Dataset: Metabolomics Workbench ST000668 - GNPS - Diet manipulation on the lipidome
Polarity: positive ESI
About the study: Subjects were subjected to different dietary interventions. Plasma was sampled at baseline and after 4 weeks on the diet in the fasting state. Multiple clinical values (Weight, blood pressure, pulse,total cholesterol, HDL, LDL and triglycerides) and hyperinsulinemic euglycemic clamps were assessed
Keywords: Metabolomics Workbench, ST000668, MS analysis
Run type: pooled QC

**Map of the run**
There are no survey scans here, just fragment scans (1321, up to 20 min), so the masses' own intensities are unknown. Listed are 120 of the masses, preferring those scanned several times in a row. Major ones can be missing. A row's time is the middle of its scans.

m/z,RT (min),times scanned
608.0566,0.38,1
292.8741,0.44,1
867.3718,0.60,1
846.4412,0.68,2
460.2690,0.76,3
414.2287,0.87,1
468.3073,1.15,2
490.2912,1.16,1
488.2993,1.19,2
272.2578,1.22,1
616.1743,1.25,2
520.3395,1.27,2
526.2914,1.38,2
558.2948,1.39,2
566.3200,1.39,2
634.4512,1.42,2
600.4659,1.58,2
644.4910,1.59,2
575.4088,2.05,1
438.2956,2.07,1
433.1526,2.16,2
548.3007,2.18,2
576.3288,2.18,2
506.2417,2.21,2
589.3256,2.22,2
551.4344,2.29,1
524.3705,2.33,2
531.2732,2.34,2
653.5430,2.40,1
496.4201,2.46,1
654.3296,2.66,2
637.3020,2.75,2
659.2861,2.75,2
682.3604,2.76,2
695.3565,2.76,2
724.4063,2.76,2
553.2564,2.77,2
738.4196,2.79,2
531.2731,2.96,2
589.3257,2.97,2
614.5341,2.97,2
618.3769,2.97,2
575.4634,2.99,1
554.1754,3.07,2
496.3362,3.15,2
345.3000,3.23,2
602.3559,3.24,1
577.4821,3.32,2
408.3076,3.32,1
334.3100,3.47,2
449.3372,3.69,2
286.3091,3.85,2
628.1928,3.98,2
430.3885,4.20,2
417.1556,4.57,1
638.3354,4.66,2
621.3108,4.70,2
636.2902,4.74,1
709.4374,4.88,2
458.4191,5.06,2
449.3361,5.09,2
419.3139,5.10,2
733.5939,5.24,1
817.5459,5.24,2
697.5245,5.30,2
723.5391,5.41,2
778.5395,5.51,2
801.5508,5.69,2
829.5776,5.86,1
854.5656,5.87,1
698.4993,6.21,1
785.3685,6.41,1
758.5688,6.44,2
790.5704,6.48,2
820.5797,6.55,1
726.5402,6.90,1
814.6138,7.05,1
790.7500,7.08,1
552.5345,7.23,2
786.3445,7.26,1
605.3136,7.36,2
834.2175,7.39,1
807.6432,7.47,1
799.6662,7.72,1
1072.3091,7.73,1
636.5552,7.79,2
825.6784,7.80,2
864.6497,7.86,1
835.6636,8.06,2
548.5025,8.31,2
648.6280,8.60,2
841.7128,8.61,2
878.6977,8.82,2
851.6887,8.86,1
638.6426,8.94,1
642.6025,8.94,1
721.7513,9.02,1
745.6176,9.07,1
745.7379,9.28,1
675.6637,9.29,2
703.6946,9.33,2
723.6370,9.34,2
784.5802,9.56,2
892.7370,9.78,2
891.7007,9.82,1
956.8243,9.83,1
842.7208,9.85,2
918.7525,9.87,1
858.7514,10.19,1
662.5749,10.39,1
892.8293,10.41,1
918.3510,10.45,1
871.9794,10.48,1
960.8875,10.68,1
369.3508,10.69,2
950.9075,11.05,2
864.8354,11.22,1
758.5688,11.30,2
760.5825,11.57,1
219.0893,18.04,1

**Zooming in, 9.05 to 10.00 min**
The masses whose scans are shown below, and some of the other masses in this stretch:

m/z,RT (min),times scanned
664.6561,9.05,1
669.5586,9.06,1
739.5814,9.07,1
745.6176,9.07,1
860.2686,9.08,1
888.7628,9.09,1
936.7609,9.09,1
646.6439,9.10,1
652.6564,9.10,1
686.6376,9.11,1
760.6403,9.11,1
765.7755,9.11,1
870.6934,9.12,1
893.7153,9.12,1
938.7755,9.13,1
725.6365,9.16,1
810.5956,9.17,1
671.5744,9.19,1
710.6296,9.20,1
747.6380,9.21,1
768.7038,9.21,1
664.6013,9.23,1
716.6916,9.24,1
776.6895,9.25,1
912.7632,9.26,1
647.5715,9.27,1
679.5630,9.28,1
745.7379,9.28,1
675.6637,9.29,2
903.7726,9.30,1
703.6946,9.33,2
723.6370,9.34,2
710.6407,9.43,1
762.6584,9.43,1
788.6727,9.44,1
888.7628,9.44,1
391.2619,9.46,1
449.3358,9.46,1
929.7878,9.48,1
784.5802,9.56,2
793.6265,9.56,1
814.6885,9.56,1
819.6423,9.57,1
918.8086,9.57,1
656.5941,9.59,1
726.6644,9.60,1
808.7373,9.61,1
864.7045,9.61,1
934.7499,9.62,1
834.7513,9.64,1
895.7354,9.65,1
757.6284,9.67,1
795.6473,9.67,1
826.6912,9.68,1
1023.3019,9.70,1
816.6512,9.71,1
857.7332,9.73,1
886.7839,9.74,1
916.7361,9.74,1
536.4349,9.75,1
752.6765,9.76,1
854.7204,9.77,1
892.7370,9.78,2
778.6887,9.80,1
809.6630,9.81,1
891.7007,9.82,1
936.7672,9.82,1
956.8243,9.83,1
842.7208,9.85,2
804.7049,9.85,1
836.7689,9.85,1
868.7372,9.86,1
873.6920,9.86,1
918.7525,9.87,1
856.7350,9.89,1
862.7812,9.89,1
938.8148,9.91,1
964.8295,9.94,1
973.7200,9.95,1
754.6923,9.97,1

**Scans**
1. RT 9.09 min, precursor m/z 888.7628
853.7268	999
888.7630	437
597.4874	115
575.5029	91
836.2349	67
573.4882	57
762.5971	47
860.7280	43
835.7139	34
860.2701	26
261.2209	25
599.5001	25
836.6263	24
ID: Ion C55H102NO7+, likely [M+NH4]+ of C55H98O7; structure open. Estimated probability 0.97. Class: Glycerolipids.
Peak formulas, by exact mass:
- m/z 888.7630 C55H102NO7+ precursor
- m/z 860.7280 C53H98NO7+
- m/z 853.7268 C55H97O6+
- m/z 575.5029 C37H67O4+
- m/z 573.4882 C37H65O4+

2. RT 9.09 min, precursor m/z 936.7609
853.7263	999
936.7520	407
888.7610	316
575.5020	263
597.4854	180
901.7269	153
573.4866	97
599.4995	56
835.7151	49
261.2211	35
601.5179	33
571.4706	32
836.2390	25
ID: Tentative composition C57H103NNaO7+. Another ion of the same compound would help confirm this. Estimated probability 0.50.

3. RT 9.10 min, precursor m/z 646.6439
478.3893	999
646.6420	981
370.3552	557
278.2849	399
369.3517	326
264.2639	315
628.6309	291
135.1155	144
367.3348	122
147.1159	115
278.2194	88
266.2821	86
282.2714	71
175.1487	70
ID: Neutral losses: H2O to 628.6309.

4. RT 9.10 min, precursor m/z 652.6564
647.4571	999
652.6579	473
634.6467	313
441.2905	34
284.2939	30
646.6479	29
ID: Tentative composition C42H86NO3+. Much of the strong signal is not assigned to this ion.

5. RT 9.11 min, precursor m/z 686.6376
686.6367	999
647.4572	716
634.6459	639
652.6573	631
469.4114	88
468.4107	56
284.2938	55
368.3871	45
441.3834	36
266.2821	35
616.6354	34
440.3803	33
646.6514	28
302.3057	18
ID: Composition C43H85NNaO3+; not identified further. Another ion of the same compound would help confirm this.

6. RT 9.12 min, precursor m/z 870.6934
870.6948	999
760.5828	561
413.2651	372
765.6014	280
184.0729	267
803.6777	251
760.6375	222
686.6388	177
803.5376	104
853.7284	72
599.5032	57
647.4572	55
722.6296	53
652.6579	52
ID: Tentatively the lipid PC 42:2 (C50H96NO8P, [M+H]+). Estimated probability 0.64.
Peak formulas, by exact mass:
- m/z 870.6948 C50H97NO8P+ precursor
- m/z 765.6014 C45H84NO6P+•
- m/z 760.6375 C47H87NO4P+
- m/z 760.5828 C42H83NO8P+
- m/z 652.6579 C42H86NO3+
- m/z 413.2651 C19H42O7P+
- m/z 184.0729 C5H15NO4P+

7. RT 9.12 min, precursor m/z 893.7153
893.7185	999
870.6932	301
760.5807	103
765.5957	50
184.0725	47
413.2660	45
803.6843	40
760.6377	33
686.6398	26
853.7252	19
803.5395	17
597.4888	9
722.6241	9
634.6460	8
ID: Elutes with scan 1, and together they fit one molecule, C55H98O7, as [M+NH4]+ there and [M+Na]+ here. That would make the ion C55H98NaO7+.

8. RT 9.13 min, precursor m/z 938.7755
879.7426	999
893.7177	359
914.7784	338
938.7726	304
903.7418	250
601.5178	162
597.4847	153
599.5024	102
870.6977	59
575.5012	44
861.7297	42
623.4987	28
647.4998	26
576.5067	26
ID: Neutral losses: H2O + NH3 to 903.7418, C2H7N to 893.7177.

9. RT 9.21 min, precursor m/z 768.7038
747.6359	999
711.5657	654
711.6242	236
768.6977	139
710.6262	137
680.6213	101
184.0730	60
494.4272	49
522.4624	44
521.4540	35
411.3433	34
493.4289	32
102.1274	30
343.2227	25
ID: Tentative composition C47H94NO6+. Much of the strong signal is not assigned to this ion.

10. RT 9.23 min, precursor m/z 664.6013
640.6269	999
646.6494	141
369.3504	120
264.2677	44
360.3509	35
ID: Composition C45H78NO2+; not identified further. Much of the strong signal is not assigned to this ion.

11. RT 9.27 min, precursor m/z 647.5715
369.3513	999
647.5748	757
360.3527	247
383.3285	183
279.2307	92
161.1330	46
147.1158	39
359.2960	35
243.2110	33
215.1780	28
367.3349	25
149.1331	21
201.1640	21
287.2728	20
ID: Probably CE 18:3, C45H74O2, as [M+H]+. Estimated probability 0.88.
Peak formulas, by exact mass:
- m/z 647.5748 C45H75O2+ precursor
- m/z 383.3285 C27H43O+
- m/z 369.3513 C27H45+
- m/z 279.2307 C18H31O2+
- m/z 161.1330 C12H17+

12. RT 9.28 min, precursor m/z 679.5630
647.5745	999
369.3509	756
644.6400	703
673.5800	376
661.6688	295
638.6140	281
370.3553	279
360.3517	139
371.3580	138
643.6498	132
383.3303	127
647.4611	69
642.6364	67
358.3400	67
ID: Tentative composition C45H75O4+.

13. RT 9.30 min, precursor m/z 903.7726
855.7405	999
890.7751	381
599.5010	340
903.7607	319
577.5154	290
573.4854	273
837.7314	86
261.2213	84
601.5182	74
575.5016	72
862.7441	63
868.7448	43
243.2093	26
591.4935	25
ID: Tentative composition C55H103N2O7+. Another ion of the same compound would help confirm this.

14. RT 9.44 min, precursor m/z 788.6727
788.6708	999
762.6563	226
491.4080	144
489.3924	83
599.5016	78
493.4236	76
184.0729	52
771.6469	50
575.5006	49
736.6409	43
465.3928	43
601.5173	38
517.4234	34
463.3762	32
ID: Composition C49H90NO6+; not identified further. Estimated probability 1.00. Class: Glycerolipids.
Peak formulas, by exact mass:
- m/z 788.6708 C49H90NO6+ precursor
- m/z 771.6469 C49H87O6+
- m/z 762.6563 C47H88NO6+
- m/z 736.6409 C45H86NO6+
- m/z 601.5173 C39H69O4+
- m/z 599.5016 C39H67O4+
- m/z 575.5006 C37H67O4+
- m/z 517.4234 C33H57O4+
- m/z 493.4236 C31H57O4+
- m/z 491.4080 C31H55O4+
- m/z 489.3924 C31H53O4+
- m/z 465.3928 C29H53O4+
- m/z 463.3762 C29H51O4+

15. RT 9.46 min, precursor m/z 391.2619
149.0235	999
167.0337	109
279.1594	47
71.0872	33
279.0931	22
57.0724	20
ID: Ranked ion formulas (unconfirmed): C19H39N2O4S+, score 0.25.

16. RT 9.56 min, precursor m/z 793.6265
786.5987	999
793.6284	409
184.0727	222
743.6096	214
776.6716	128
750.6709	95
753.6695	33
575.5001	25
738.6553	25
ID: Tentative composition C49H86NaO6+. Another ion of the same compound would help confirm this. Much of the strong signal is not assigned to this ion.

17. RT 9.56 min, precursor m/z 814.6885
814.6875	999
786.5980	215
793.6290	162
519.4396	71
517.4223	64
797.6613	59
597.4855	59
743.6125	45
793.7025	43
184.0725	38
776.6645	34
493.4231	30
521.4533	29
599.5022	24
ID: [M+NH4]+ of TG 48:5, C51H88O6 (rule-based lipid annotation). Only the total of carbons and double bonds is known.
Peak formulas, by exact mass:
- m/z 814.6875 C51H92NO6+ precursor
- m/z 797.6613 C51H89O6+
- m/z 743.6125 C47H83O6+
- m/z 599.5022 C39H67O4+
- m/z 597.4855 C39H65O4+
- m/z 521.4533 C33H61O4+
- m/z 519.4396 C33H59O4+
- m/z 517.4223 C33H57O4+
- m/z 493.4231 C31H57O4+

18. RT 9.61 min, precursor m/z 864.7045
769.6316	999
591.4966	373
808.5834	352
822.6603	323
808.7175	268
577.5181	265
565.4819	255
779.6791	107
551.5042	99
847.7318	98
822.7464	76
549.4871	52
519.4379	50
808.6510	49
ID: Composition C55H94NO6+; not identified further. Estimated probability 0.97. Class: Glycerolipids.
Peak formulas, by exact mass:
- m/z 822.6603 C52H88NO6+
- m/z 808.7175 C53H94NO4+
- m/z 779.6791 C51H89NO4+•
- m/z 769.6316 C49H85O6+
- m/z 591.4966 C37H67O5+
- m/z 577.5181 C37H69O4+
- m/z 565.4819 C35H65O5+
- m/z 551.5042 C35H67O4+
- m/z 549.4871 C35H65O4+
- m/z 519.4379 C33H59O4+

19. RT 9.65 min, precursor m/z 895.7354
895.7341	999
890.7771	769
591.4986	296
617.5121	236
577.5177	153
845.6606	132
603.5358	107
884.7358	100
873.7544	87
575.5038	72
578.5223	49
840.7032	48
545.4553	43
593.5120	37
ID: Tentative composition C55H100NaO7+. Another ion of the same compound would help confirm this.

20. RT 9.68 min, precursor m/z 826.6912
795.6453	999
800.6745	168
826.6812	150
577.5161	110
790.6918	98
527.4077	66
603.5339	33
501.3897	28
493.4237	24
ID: Tentative composition C52H92NO6+. Estimated probability 0.54.
Peak formulas, by exact mass:
- m/z 826.6812 C52H92NO6+ precursor
- m/z 800.6745 C50H90NO6+
- m/z 795.6453 C51H87O6+
- m/z 577.5161 C37H69O4+
- m/z 527.4077 C34H55O4+

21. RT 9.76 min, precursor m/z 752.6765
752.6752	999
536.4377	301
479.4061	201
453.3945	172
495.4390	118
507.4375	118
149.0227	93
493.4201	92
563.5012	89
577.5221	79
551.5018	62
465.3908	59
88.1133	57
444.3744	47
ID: Composition C46H90NO6+; not identified further. Estimated probability 0.96. Class: Glycerolipids.
Peak formulas, by exact mass:
- m/z 752.6752 C46H90NO6+ precursor
- m/z 577.5221 C37H69O4+
- m/z 563.5012 C36H67O4+
- m/z 551.5018 C35H67O4+
- m/z 507.4375 C32H59O4+
- m/z 495.4390 C31H59O4+
- m/z 479.4061 C30H55O4+
- m/z 465.3908 C29H53O4+
- m/z 453.3945 C28H53O4+
- m/z 149.0227 C8H5O3+

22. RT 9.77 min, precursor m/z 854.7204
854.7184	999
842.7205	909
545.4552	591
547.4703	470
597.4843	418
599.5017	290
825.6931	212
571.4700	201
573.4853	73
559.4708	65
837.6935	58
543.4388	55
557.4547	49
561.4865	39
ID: Composition C54H96NO6+; not identified further. Estimated probability 0.99. Class: Glycerolipids.
Peak formulas, by exact mass:
- m/z 854.7184 C54H96NO6+ precursor
- m/z 837.6935 C54H93O6+
- m/z 825.6931 C53H93O6+
- m/z 599.5017 C39H67O4+
- m/z 597.4843 C39H65O4+
- m/z 573.4853 C37H65O4+
- m/z 571.4700 C37H63O4+
- m/z 561.4865 C36H65O4+
- m/z 559.4708 C36H63O4+
- m/z 557.4547 C36H61O4+
- m/z 547.4703 C35H63O4+
- m/z 545.4552 C35H61O4+
- m/z 543.4388 C35H59O4+

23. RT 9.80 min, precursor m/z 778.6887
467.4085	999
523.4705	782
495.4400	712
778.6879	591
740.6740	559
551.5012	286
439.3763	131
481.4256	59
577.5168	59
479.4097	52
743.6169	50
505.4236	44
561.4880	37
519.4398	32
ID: Composition C48H92NO6+; not identified further. Estimated probability 0.93. Class: Glycerolipids.
Peak formulas, by exact mass:
- m/z 778.6879 C48H92NO6+ precursor
- m/z 740.6740 C45H90NO6+
- m/z 577.5168 C37H69O4+
- m/z 551.5012 C35H67O4+
- m/z 523.4705 C33H63O4+
- m/z 505.4236 C32H57O4+
- m/z 495.4400 C31H59O4+
- m/z 481.4256 C30H57O4+
- m/z 479.4097 C30H55O4+
- m/z 467.4085 C29H55O4+
- m/z 439.3763 C27H51O4+

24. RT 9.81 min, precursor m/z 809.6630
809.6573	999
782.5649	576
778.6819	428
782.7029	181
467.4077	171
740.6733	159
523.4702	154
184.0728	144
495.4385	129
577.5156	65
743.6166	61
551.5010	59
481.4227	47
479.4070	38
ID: Composition C50H90NaO6+; not identified further. Another ion of the same compound would help confirm this.

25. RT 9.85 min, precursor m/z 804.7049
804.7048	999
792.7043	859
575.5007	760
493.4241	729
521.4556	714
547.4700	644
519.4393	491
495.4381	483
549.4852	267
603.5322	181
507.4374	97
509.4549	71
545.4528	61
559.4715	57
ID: Composition C50H94NO6+; not identified further. Estimated probability 0.99. Class: Glycerolipids.
Peak formulas, by exact mass:
- m/z 804.7048 C50H94NO6+ precursor
- m/z 603.5322 C39H71O4+
- m/z 575.5007 C37H67O4+
- m/z 559.4715 C36H63O4+
- m/z 549.4852 C35H65O4+
- m/z 547.4700 C35H63O4+
- m/z 545.4528 C35H61O4+
- m/z 521.4556 C33H61O4+
- m/z 519.4393 C33H59O4+
- m/z 509.4549 C32H61O4+
- m/z 507.4374 C32H59O4+
- m/z 495.4381 C31H59O4+
- m/z 493.4241 C31H57O4+

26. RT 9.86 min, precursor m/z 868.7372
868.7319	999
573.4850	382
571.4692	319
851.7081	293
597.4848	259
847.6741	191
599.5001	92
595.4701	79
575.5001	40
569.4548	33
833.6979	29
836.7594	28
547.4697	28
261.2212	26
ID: Level 3: TG 52:6 | C55H94O6 | [M+NH4]+.
Peak formulas, by exact mass:
- m/z 868.7319 C55H98NO6+ precursor
- m/z 851.7081 C55H95O6+
- m/z 833.6979 C55H93O5+
- m/z 599.5001 C39H67O4+
- m/z 597.4848 C39H65O4+
- m/z 595.4701 C39H63O4+
- m/z 575.5001 C37H67O4+
- m/z 573.4850 C37H65O4+
- m/z 571.4692 C37H63O4+
- m/z 569.4548 C37H61O4+
- m/z 547.4697 C35H63O4+
- m/z 261.2212 C18H29O+

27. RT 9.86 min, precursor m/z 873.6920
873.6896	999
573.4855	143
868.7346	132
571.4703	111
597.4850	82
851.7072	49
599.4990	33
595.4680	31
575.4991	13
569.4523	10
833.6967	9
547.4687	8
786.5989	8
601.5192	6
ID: Elutes with scan 26, and together they fit one molecule, C55H94O6, as [M+NH4]+ there and [M+Na]+ here. That would make the ion C55H94NaO6+.

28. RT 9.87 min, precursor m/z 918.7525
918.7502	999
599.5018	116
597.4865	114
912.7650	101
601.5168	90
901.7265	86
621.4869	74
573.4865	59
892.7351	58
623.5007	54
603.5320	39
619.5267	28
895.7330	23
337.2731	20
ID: Composition C59H100NO6+; not identified further. Estimated probability 0.96. Class: Glycerolipids.
Peak formulas, by exact mass:
- m/z 918.7502 C59H100NO6+ precursor
- m/z 901.7265 C59H97O6+
- m/z 892.7351 C57H98NO6+
- m/z 623.5007 C41H67O4+
- m/z 621.4869 C41H65O4+
- m/z 619.5267 C39H71O5+
- m/z 603.5320 C39H71O4+
- m/z 601.5168 C39H69O4+
- m/z 599.5018 C39H67O4+
- m/z 597.4865 C39H65O4+
- m/z 573.4865 C37H65O4+
- m/z 337.2731 C21H37O3+

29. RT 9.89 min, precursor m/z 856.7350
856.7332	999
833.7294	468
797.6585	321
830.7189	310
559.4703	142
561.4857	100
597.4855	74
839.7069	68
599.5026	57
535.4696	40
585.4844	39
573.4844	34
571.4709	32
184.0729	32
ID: Tentative composition C54H98NO6+.

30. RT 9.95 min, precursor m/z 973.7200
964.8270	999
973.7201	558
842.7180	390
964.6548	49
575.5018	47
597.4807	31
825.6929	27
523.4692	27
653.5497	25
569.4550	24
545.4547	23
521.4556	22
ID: Composition C63H98NaO6+; not identified further. Another ion of the same compound would help confirm this.

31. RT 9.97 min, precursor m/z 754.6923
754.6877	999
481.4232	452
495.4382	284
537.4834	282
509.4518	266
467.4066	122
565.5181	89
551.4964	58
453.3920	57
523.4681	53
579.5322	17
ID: [M+NH4]+ of TG 43:0, C46H88O6 (rule-based lipid annotation). Sum composition; the individual chains are not resolved.
Peak formulas, by exact mass:
- m/z 754.6877 C46H92NO6+ precursor
- m/z 565.5181 C36H69O4+
- m/z 537.4834 C34H65O4+
- m/z 523.4681 C33H63O4+
- m/z 495.4382 C31H59O4+
- m/z 481.4232 C30H57O4+
- m/z 467.4066 C29H55O4+
- m/z 453.3920 C28H53O4+

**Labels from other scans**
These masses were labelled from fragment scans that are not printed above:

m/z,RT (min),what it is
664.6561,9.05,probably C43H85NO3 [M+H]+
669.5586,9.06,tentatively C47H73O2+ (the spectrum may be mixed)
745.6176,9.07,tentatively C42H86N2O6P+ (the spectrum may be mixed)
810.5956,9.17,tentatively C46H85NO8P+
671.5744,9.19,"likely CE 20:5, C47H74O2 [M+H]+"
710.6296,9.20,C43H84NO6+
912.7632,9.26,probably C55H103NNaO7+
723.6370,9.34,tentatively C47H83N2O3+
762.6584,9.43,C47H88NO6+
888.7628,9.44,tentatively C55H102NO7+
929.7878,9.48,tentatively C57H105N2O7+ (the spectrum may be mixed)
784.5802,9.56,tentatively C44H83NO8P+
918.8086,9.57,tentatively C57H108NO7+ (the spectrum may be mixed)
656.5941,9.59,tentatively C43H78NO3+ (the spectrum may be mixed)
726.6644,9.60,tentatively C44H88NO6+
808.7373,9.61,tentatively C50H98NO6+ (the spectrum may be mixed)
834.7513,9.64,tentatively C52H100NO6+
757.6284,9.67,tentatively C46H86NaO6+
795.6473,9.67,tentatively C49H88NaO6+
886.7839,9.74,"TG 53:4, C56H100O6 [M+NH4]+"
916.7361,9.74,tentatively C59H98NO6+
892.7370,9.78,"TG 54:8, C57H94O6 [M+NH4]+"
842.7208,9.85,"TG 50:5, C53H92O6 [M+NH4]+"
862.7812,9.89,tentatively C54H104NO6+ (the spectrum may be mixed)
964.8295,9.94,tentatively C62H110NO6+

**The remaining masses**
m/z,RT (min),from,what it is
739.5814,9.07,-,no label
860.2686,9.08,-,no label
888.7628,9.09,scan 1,probably C55H98O7 [M+NH4]+
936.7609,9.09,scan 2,tentatively C57H103NNaO7+
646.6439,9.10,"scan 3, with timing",probably [M+H-H2O]+ of the molecule that gives 664.6561 (C43H85NO3)
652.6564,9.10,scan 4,tentatively C42H86NO3+ (the spectrum may be mixed)
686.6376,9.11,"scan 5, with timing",probably [M+Na]+ of the molecule that gives 664.6561 (C43H85NO3)
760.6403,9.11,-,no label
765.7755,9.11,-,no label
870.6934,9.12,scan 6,"tentatively PC 42:2, C50H96NO8P [M+H]+"
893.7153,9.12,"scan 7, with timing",probably [M+Na]+ of the molecule that gives 888.7628 (C55H98O7)
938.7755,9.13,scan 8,no label
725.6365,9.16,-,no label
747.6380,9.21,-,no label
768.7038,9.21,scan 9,tentatively C47H94NO6+ (the spectrum may be mixed)
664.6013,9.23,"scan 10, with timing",probably [M+NH4]+ of the molecule that gives 647.5715 (likely CE 18:3)
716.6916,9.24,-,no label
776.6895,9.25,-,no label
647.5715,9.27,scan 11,"likely CE 18:3, C45H74O2 [M+H]+"
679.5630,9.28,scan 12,tentatively C45H75O4+
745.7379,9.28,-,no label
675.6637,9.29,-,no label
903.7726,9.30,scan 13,tentatively C55H103N2O7+
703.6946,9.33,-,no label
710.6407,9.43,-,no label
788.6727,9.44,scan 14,C49H90NO6+
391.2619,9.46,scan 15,no label
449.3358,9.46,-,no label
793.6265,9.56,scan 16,tentatively C49H86NaO6+ (the spectrum may be mixed)
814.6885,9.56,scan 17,"TG 48:5, C51H88O6 [M+NH4]+"
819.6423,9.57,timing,probably [M+Na]+ of the molecule that gives 814.6885 (TG 48:5)
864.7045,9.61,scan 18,C55H94NO6+
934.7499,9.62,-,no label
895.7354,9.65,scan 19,tentatively C55H100NaO7+
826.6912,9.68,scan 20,tentatively C52H92NO6+
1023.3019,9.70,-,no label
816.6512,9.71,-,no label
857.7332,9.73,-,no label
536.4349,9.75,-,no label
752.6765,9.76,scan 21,C46H90NO6+
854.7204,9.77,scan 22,C54H96NO6+
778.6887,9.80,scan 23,C48H92NO6+
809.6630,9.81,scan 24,probably C50H90NaO6+
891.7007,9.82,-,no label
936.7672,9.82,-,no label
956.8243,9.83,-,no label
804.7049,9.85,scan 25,C50H94NO6+
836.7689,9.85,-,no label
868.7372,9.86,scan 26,"TG 52:6, C55H94O6 [M+NH4]+"
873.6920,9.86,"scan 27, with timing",probably [M+Na]+ of the molecule that gives 868.7372 (TG 52:6)
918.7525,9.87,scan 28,C59H100NO6+
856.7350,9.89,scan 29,tentatively C54H98NO6+
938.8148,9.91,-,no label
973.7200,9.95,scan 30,probably C63H98NaO6+
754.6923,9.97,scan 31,"TG 43:0, C46H88O6 [M+NH4]+"

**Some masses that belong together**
- At 9.05 min, 3 masses probably come from one molecule, C43H85NO3: 664.6561 [M+H]+, 686.6376 [M+Na]+ and 646.6439 [M+H-H2O]+.
- At 9.09 min, 2 masses probably come from one molecule, C55H98O7: 888.7628 [M+NH4]+ and 893.7153 [M+Na]+.
- At 9.27 min, 2 masses probably come from one molecule, likely CE 18:3 (C45H74O2): 647.5715 [M+H]+ and 664.6013 [M+NH4]+.
- At 9.56 min, 2 masses probably come from one molecule, TG 48:5 (C51H88O6): 814.6885 [M+NH4]+ and 819.6423 [M+Na]+.
- At 9.86 min, 2 masses probably come from one molecule, TG 52:6 (C55H94O6): 868.7372 [M+NH4]+ and 873.6920 [M+Na]+.